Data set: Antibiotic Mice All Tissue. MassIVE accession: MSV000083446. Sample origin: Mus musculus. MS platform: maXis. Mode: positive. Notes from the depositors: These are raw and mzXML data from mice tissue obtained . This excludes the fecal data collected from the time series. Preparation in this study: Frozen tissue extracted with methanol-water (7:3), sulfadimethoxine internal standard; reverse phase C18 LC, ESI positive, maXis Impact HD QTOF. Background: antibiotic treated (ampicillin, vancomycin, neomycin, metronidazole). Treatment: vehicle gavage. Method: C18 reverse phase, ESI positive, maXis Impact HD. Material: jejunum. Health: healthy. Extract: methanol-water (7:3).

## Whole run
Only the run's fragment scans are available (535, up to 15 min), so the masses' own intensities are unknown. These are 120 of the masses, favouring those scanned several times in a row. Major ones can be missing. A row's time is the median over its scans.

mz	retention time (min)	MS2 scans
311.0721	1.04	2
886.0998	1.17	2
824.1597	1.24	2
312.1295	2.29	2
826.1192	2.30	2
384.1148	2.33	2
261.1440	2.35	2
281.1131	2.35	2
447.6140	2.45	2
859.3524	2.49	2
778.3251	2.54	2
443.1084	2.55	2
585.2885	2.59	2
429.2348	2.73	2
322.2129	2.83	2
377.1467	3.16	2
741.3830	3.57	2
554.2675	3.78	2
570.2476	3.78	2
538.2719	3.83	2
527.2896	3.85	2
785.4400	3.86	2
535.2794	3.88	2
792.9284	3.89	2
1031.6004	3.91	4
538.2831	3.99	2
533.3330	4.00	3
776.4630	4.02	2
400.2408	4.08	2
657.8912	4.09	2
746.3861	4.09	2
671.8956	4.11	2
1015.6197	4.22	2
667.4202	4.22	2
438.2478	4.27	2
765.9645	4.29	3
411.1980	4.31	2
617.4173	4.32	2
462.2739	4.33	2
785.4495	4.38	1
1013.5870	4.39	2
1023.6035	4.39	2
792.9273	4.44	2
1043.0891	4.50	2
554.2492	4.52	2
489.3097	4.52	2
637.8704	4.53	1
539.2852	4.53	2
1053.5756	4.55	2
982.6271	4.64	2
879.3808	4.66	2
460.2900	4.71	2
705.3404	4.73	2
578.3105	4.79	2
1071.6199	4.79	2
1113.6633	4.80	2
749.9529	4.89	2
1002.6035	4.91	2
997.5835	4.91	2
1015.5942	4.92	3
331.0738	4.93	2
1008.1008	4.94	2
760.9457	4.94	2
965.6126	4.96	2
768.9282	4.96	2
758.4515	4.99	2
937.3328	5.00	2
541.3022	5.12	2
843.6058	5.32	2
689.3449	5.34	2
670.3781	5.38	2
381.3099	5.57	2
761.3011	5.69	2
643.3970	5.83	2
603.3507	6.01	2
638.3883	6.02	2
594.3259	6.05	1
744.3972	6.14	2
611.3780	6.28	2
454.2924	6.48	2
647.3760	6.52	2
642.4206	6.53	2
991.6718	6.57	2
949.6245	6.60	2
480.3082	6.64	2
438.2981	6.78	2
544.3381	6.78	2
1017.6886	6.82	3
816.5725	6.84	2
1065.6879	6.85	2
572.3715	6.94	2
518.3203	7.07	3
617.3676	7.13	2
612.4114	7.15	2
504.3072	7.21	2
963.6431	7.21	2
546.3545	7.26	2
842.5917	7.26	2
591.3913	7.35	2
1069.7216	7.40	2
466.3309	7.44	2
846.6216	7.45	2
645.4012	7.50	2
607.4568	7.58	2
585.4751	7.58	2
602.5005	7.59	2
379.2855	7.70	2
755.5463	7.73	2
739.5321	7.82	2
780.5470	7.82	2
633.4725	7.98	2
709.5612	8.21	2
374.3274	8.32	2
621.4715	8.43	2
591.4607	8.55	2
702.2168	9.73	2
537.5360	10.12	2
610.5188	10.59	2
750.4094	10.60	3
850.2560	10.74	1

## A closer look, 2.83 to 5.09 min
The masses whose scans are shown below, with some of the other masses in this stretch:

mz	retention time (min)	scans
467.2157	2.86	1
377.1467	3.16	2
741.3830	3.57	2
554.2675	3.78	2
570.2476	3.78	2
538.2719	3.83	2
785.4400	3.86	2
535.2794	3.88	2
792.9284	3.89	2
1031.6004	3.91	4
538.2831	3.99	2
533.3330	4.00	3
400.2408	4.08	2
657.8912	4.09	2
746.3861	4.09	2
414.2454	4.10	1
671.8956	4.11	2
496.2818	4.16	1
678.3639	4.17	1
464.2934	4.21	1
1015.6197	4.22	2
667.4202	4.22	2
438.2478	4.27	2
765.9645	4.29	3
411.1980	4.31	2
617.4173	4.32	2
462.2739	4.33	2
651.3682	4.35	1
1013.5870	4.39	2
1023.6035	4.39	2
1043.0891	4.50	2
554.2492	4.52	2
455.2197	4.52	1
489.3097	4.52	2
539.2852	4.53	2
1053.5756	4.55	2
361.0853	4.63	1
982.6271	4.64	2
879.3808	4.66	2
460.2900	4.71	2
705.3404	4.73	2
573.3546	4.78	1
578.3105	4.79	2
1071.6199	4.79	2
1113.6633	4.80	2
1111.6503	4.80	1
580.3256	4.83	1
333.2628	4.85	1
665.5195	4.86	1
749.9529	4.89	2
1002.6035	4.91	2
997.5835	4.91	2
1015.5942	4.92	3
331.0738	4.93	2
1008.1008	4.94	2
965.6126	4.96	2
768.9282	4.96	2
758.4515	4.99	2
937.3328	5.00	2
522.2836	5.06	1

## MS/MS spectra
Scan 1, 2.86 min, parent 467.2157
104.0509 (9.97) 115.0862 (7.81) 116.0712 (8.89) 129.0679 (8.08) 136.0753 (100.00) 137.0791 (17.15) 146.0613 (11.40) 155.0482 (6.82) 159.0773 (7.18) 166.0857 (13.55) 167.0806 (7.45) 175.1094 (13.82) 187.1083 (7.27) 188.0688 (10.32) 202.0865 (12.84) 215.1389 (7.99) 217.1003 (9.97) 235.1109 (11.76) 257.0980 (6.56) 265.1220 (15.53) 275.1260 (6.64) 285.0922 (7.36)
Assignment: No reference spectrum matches. No formula scored well. By mass alone: 116.0712 C5H10NO2+, 115.0862 C5H11N2O+.

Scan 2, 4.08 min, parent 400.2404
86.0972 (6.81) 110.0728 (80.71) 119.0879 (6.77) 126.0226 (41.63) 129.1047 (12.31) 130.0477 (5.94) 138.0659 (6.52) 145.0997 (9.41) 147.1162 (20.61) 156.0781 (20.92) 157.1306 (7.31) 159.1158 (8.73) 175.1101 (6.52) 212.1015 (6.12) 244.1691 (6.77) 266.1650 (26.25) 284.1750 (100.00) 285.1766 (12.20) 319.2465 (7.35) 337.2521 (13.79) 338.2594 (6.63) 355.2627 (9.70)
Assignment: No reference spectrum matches. No formula scored well. By mass alone: 86.0972 C5H12N+.

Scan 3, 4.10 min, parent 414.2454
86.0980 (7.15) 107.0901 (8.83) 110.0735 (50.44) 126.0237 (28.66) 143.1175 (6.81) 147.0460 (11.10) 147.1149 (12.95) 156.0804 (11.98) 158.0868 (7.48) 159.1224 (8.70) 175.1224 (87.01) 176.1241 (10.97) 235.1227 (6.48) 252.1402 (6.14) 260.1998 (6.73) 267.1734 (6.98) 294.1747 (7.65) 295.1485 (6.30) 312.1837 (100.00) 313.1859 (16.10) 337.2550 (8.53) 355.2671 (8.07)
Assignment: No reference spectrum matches. No formula scored well. By mass alone: 86.0980 C5H12N+.

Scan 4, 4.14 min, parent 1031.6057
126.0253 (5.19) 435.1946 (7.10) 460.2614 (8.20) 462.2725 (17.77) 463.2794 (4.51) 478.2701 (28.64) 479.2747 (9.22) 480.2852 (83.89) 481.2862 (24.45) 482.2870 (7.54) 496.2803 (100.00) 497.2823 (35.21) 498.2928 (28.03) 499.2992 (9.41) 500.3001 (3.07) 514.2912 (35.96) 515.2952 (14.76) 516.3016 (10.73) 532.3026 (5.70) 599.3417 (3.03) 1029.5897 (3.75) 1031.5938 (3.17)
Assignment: The ion is C52H91N2O14S2+. A better scan would help confirm this.

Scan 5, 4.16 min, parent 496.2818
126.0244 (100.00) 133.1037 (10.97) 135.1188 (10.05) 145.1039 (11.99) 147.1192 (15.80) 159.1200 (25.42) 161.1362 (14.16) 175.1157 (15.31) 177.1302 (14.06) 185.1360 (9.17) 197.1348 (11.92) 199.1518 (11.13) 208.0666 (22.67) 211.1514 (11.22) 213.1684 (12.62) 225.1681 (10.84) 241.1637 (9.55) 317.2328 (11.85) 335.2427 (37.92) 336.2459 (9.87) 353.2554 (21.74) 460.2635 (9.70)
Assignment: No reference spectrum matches. No formula scored well. By mass alone: 135.1188 C10H15+.

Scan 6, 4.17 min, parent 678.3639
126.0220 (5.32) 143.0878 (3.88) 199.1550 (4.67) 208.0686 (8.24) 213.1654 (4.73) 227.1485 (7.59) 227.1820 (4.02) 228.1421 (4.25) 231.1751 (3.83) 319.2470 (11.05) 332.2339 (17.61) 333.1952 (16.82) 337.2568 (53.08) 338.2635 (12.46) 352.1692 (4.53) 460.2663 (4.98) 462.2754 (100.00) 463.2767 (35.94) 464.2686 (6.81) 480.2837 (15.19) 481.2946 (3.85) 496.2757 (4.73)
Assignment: Ion formula probably C32H57NO12P+.
Peak assignments:
464.2686: C25H38NO7+
460.2663: C19H43NO9P+
332.2339: C17H35NO3P+
319.2470: C17H35O5+
227.1820: C17H23+
213.1654: C16H21+

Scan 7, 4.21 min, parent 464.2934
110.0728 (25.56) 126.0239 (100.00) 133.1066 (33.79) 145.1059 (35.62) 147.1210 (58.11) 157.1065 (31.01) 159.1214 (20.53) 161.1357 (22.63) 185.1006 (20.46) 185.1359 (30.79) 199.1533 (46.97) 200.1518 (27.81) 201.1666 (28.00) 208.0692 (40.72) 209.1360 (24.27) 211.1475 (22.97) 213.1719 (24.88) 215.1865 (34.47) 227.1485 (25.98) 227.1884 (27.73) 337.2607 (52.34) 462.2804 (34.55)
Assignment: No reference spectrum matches. No formula scored well.

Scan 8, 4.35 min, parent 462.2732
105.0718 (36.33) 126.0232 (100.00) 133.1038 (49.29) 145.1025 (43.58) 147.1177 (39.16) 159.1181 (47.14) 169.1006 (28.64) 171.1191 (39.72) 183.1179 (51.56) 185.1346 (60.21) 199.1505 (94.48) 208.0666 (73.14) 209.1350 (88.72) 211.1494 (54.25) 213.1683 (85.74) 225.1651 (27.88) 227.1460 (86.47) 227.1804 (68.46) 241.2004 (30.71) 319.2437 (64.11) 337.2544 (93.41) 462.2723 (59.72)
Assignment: Ion formula probably C26H40NO4S+.
Peak assignments:
462.2723: C26H40NO4S+ precursor
241.2004: C15H29S+
227.1804: C17H23+
213.1683: C13H25S+
211.1494: C16H19+
183.1179: C14H15+
171.1191: C10H19S+
169.1006: C13H13+
159.1181: C12H15+
147.1177: C11H15+
145.1025: C11H13+
133.1038: C7H17S+
126.0232: C2H8NO3S+

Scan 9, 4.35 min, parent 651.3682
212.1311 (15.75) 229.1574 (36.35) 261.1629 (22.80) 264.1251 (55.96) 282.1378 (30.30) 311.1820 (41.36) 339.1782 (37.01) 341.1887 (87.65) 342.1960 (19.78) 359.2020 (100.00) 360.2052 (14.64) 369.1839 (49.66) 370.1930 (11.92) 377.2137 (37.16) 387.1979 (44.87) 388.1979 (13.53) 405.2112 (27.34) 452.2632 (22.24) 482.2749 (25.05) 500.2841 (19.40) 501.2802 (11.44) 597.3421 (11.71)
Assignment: C32H51N4O10+; most likely C32H50N4O10 as [M+H]+. No structure assigned. A better scan would help confirm this.
Peak assignments:
597.3421: C30H49N2O10+
500.2841: C25H42NO9+
388.1979: C18H30NO8+
377.2137: C18H33O8+
359.2020: C13H31N2O9+
342.1960: C23H24N3+
264.1251: C14H18NO4+
Chance of each structure for C32H50N4O10 [M+H]+:
CC(C)CC(NC(=O)C(Cc1ccccc1)NCC(=O)C(O)C(O)C(O)CO)C(=O)NC(CC(C)C)C(=O)N1CCCC1C(=O)O (in silico), p=13%
something else, p=87%

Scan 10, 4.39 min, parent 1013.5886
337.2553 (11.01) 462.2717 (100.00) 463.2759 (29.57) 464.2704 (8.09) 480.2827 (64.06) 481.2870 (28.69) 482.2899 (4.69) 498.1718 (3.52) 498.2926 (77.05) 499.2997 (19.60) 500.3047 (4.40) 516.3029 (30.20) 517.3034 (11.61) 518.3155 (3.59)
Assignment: Ion formula probably C52H89N2O13S2+. This ion alone may not settle the call.

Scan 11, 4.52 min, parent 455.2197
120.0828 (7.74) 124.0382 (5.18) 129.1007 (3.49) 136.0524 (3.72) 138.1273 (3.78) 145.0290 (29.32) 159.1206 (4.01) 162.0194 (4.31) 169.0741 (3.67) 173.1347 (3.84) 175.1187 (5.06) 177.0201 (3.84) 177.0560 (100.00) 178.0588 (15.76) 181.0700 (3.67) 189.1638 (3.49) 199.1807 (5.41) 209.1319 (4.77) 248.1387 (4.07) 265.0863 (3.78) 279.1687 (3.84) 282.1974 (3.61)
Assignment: C25H31N2O6+; most likely C25H30N2O6 as [M+H]+. No structure assigned. Likely class: Cinnamic acids and derivatives. A better scan would help confirm this.
Peak assignments:
209.1319: C16H17+
199.1807: C11H23N2O+
177.0560: C10H9O3+
145.0290: C9H5O2+
124.0382: C6H6NO2+
Chance of each structure for C25H30N2O6 [M+H]+:
COc1cc(C=CC(=O)NCCCCCNC(=O)C=Cc2ccc(O)c(OC)c2)ccc1O (in silico), p=19%
something else, p=81%

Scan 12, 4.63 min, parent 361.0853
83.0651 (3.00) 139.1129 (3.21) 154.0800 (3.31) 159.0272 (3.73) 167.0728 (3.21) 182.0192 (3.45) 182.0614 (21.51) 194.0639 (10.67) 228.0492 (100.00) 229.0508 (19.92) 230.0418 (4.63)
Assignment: C17H17N2O5S+; most likely C17H16N2O5S as [M+H]+. No structure assigned.
Peak assignments:
228.0492: C13H10NOS+
194.0639: C10H12NOS+
182.0614: C12H8NO+

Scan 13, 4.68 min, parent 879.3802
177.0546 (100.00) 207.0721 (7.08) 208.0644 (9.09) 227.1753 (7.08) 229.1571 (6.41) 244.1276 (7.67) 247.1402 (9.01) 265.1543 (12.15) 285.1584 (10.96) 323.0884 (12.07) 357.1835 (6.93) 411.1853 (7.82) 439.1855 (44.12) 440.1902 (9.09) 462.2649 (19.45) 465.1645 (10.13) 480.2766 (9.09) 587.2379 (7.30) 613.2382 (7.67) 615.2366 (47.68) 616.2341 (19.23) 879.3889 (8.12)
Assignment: Ion formula probably C48H55N4O12+. A better scan would help confirm this.
Peak assignments:
879.3889: C48H55N4O12+ precursor
265.1543: C14H21N2O3+
247.1402: C9H19N4O4+
244.1276: C10H18N3O4+
227.1753: C12H23N2O2+
207.0721: C5H11N4O5+
177.0546: C10H9O3+

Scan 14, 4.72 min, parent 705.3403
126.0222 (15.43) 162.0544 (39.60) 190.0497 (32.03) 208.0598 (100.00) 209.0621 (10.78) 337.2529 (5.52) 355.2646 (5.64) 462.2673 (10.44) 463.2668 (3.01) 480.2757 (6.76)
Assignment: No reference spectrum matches. No formula scored well.

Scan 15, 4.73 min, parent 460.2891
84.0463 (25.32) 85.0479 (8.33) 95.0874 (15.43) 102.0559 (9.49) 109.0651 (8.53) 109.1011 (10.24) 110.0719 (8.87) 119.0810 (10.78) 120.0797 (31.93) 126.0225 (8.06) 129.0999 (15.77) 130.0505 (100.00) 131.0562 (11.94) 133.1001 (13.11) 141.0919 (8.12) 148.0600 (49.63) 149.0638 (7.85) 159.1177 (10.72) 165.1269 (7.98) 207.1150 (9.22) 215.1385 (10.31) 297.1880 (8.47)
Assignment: C23H42NO8+; most likely C23H41NO8 as [M+H]+. No structure assigned. A better scan would help confirm this.
Peak assignments:
297.1880: C20H25O2+
207.1150: C16H15+
165.1269: C11H17O+
159.1177: C12H15+
148.0600: C5H10NO4+
141.0919: C8H13O2+
133.1001: C10H13+
130.0505: C5H8NO3+
120.0797: C8H10N+
109.1011: C8H13+
109.0651: C7H9O+
102.0559: C4H8NO2+
95.0874: C7H11+
84.0463: C4H6NO+

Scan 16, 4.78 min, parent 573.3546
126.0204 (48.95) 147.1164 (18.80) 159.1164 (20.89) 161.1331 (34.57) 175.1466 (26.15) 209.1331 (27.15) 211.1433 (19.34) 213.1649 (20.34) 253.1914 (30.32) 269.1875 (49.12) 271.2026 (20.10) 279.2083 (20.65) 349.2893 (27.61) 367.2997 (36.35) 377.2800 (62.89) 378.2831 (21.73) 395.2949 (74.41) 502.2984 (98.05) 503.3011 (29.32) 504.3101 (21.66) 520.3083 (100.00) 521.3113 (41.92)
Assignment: C29H53N2O7S+; most likely C29H49NO7S as [M+NH4]+. No structure assigned.
Peak assignments:
520.3083: C29H46NO5S+
502.2984: C29H44NO4S+
271.2026: C14H27N2O3+
253.1914: C14H25N2O2+
213.1649: C16H21+
211.1433: C11H19N2O2+
175.1466: C13H19+
161.1331: C12H17+
159.1164: C12H15+
147.1164: C11H15+

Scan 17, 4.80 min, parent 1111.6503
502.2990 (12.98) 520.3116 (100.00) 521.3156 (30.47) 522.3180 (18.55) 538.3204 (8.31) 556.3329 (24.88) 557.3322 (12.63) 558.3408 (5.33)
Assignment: Elutes with scan 16, and together they fit one molecule, C29H49NO7S, as [M+NH4]+ there and [2M+H]+ here. So this ion is probably C58H99N2O14S2+.

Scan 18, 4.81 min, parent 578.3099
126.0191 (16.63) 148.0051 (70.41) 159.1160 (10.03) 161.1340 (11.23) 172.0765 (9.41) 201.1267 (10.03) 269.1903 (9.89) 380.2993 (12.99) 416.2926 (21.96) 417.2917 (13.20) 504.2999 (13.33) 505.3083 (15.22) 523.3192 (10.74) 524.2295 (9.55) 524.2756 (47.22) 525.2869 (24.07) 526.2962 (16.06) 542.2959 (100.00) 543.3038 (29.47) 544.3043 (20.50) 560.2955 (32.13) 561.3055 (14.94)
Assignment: Elutes with scan 16, and together they fit one molecule, C29H49NO7S, as [M+NH4]+ there and [M+Na]+ here. So this ion is probably C29H49NNaO7S+.
Peak assignments:
161.1340: C12H17+
126.0191: C5H4NO3+

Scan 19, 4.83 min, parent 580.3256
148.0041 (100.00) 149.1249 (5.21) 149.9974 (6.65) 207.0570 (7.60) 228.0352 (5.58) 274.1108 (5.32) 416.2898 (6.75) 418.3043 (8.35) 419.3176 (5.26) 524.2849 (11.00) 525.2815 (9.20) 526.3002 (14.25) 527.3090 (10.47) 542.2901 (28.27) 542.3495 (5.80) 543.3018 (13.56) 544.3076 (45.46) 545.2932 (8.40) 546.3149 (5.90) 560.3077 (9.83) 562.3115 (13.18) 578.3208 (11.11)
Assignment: Ion formula probably C29H51NNaO7S+.
Peak assignments:
527.3090: C28H47O7S+
525.2815: C26H46NaO7S+
228.0352: C9H10NO4S+
149.9974: C5H5NNaOS+
Chance of each structure for C29H51NO7S [M+Na]+:
CC(CCCC(C)C1CCC2C3C(O)CC4CC(O)CCC4(C)C3CC(O)C12C)C(=O)NCCS(=O)(=O)O, p=9%
CC(CCCC(C)C1CCC2C3C(O)CC4CC(O)CC(O)C4(C)C3CCC12C)C(=O)NCCS(=O)(=O)O, p=3%
something else, p=88%

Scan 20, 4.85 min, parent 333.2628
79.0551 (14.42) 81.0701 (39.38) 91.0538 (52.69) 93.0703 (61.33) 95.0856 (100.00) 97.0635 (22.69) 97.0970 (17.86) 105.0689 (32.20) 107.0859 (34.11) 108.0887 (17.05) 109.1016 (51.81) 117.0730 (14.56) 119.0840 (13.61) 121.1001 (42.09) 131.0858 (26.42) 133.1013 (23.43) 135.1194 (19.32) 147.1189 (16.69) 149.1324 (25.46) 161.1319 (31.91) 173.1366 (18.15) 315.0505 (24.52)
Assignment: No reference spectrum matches. Tentative formulas, best first: C18H37O5+, score 0.51. Top candidate: [M+H]+ of C18H36O5. Assuming C18H37O5+: fragment formulas: 161.1319 C12H17+, 149.1324 C11H17+, 147.1189 C11H15+, 133.1013 C10H13+, 131.0858 C10H11+, 121.1001 C9H13+, 109.1016 C8H13+, 107.0859 C8H11+, 105.0689 C8H9+, 97.0635 C6H9O+, 95.0856 C7H11+, 93.0703 C7H9+, 91.0538 C7H7+, 81.0701 C6H9+, 79.0551 C6H7+.

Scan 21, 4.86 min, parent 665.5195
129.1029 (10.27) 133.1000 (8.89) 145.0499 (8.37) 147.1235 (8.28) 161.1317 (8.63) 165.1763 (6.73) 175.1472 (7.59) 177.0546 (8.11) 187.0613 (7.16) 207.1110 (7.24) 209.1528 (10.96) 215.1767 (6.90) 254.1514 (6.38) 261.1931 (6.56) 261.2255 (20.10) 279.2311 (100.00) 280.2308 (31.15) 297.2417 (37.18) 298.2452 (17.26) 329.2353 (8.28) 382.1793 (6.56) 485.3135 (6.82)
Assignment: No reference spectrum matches. No formula scored well. By mass alone: 147.1235 C5H15N4O+.

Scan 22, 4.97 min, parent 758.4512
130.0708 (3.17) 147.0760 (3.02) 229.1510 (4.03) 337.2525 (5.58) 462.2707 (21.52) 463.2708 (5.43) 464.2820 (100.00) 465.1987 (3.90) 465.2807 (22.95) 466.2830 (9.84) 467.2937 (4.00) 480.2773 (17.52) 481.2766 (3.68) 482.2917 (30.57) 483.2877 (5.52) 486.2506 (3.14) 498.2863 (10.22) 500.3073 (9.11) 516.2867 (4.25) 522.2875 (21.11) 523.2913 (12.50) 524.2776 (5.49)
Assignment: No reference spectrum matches. Tentative formulas, best first: C42H64NO11+, score 0.20.

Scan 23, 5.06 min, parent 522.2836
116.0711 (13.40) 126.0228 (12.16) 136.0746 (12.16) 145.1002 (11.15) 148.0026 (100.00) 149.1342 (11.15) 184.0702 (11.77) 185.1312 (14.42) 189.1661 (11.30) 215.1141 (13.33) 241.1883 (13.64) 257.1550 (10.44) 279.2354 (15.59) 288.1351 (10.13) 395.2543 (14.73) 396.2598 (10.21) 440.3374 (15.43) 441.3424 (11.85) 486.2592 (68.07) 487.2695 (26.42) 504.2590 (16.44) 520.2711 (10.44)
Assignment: Ion formula probably C26H45NNaO6S+.
Peak assignments:
396.2598: C22H38NO3S+
279.2354: C18H31O2+
149.1342: C11H17+
126.0228: C2H8NO3S+
116.0711: C5H10NO2+

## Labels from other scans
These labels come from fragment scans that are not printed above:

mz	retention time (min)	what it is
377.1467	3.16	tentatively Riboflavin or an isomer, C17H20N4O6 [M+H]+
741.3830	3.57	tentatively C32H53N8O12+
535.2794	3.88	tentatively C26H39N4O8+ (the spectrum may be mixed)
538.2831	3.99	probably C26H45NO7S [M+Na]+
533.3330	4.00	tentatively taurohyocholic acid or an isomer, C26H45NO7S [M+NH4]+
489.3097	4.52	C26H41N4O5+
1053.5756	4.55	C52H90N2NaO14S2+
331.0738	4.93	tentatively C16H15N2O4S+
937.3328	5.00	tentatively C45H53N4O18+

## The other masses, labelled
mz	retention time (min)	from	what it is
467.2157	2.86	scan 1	no label
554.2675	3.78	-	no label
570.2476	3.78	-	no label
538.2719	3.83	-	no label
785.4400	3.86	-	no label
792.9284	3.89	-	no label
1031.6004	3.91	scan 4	probably C52H91N2O14S2+
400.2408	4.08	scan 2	no label
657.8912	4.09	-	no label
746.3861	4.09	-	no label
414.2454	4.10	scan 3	no label
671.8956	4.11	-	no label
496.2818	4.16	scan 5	no label
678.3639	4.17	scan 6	tentatively C32H57NO12P+
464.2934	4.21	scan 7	no label
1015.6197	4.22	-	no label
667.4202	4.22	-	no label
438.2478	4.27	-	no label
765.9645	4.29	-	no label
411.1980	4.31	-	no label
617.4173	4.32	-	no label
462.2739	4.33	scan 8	tentatively C26H40NO4S+
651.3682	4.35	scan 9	probably C32H50N4O10 [M+H]+
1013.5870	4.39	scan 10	tentatively C52H89N2O13S2+
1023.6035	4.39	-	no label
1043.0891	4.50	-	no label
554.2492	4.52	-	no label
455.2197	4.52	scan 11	probably C25H30N2O6 [M+H]+
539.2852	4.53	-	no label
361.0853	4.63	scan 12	probably C17H16N2O5S [M+H]+
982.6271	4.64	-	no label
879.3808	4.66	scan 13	tentatively C48H55N4O12+
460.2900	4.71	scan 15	probably C23H41NO8 [M+H]+
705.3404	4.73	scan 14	no label
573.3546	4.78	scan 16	probably C29H49NO7S [M+NH4]+
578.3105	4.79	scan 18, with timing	probably [M+Na]+ of the molecule that gives 573.3546 (C29H49NO7S)
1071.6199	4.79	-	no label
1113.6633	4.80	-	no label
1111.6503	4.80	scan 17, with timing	probably [2M+H]+ of the molecule that gives 573.3546 (C29H49NO7S)
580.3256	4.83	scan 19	tentatively C29H51NNaO7S+
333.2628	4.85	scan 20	no label
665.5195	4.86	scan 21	no label
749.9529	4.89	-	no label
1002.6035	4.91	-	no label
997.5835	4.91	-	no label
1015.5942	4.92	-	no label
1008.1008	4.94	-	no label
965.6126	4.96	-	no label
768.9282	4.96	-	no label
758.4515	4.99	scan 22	no label
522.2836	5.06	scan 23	tentatively C26H45NNaO6S+

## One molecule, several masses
- At 4.78 min, 3 masses probably come from one molecule, C29H49NO7S: 573.3546 [M+NH4]+, 578.3105 [M+Na]+ and 1111.6503 [2M+H]+.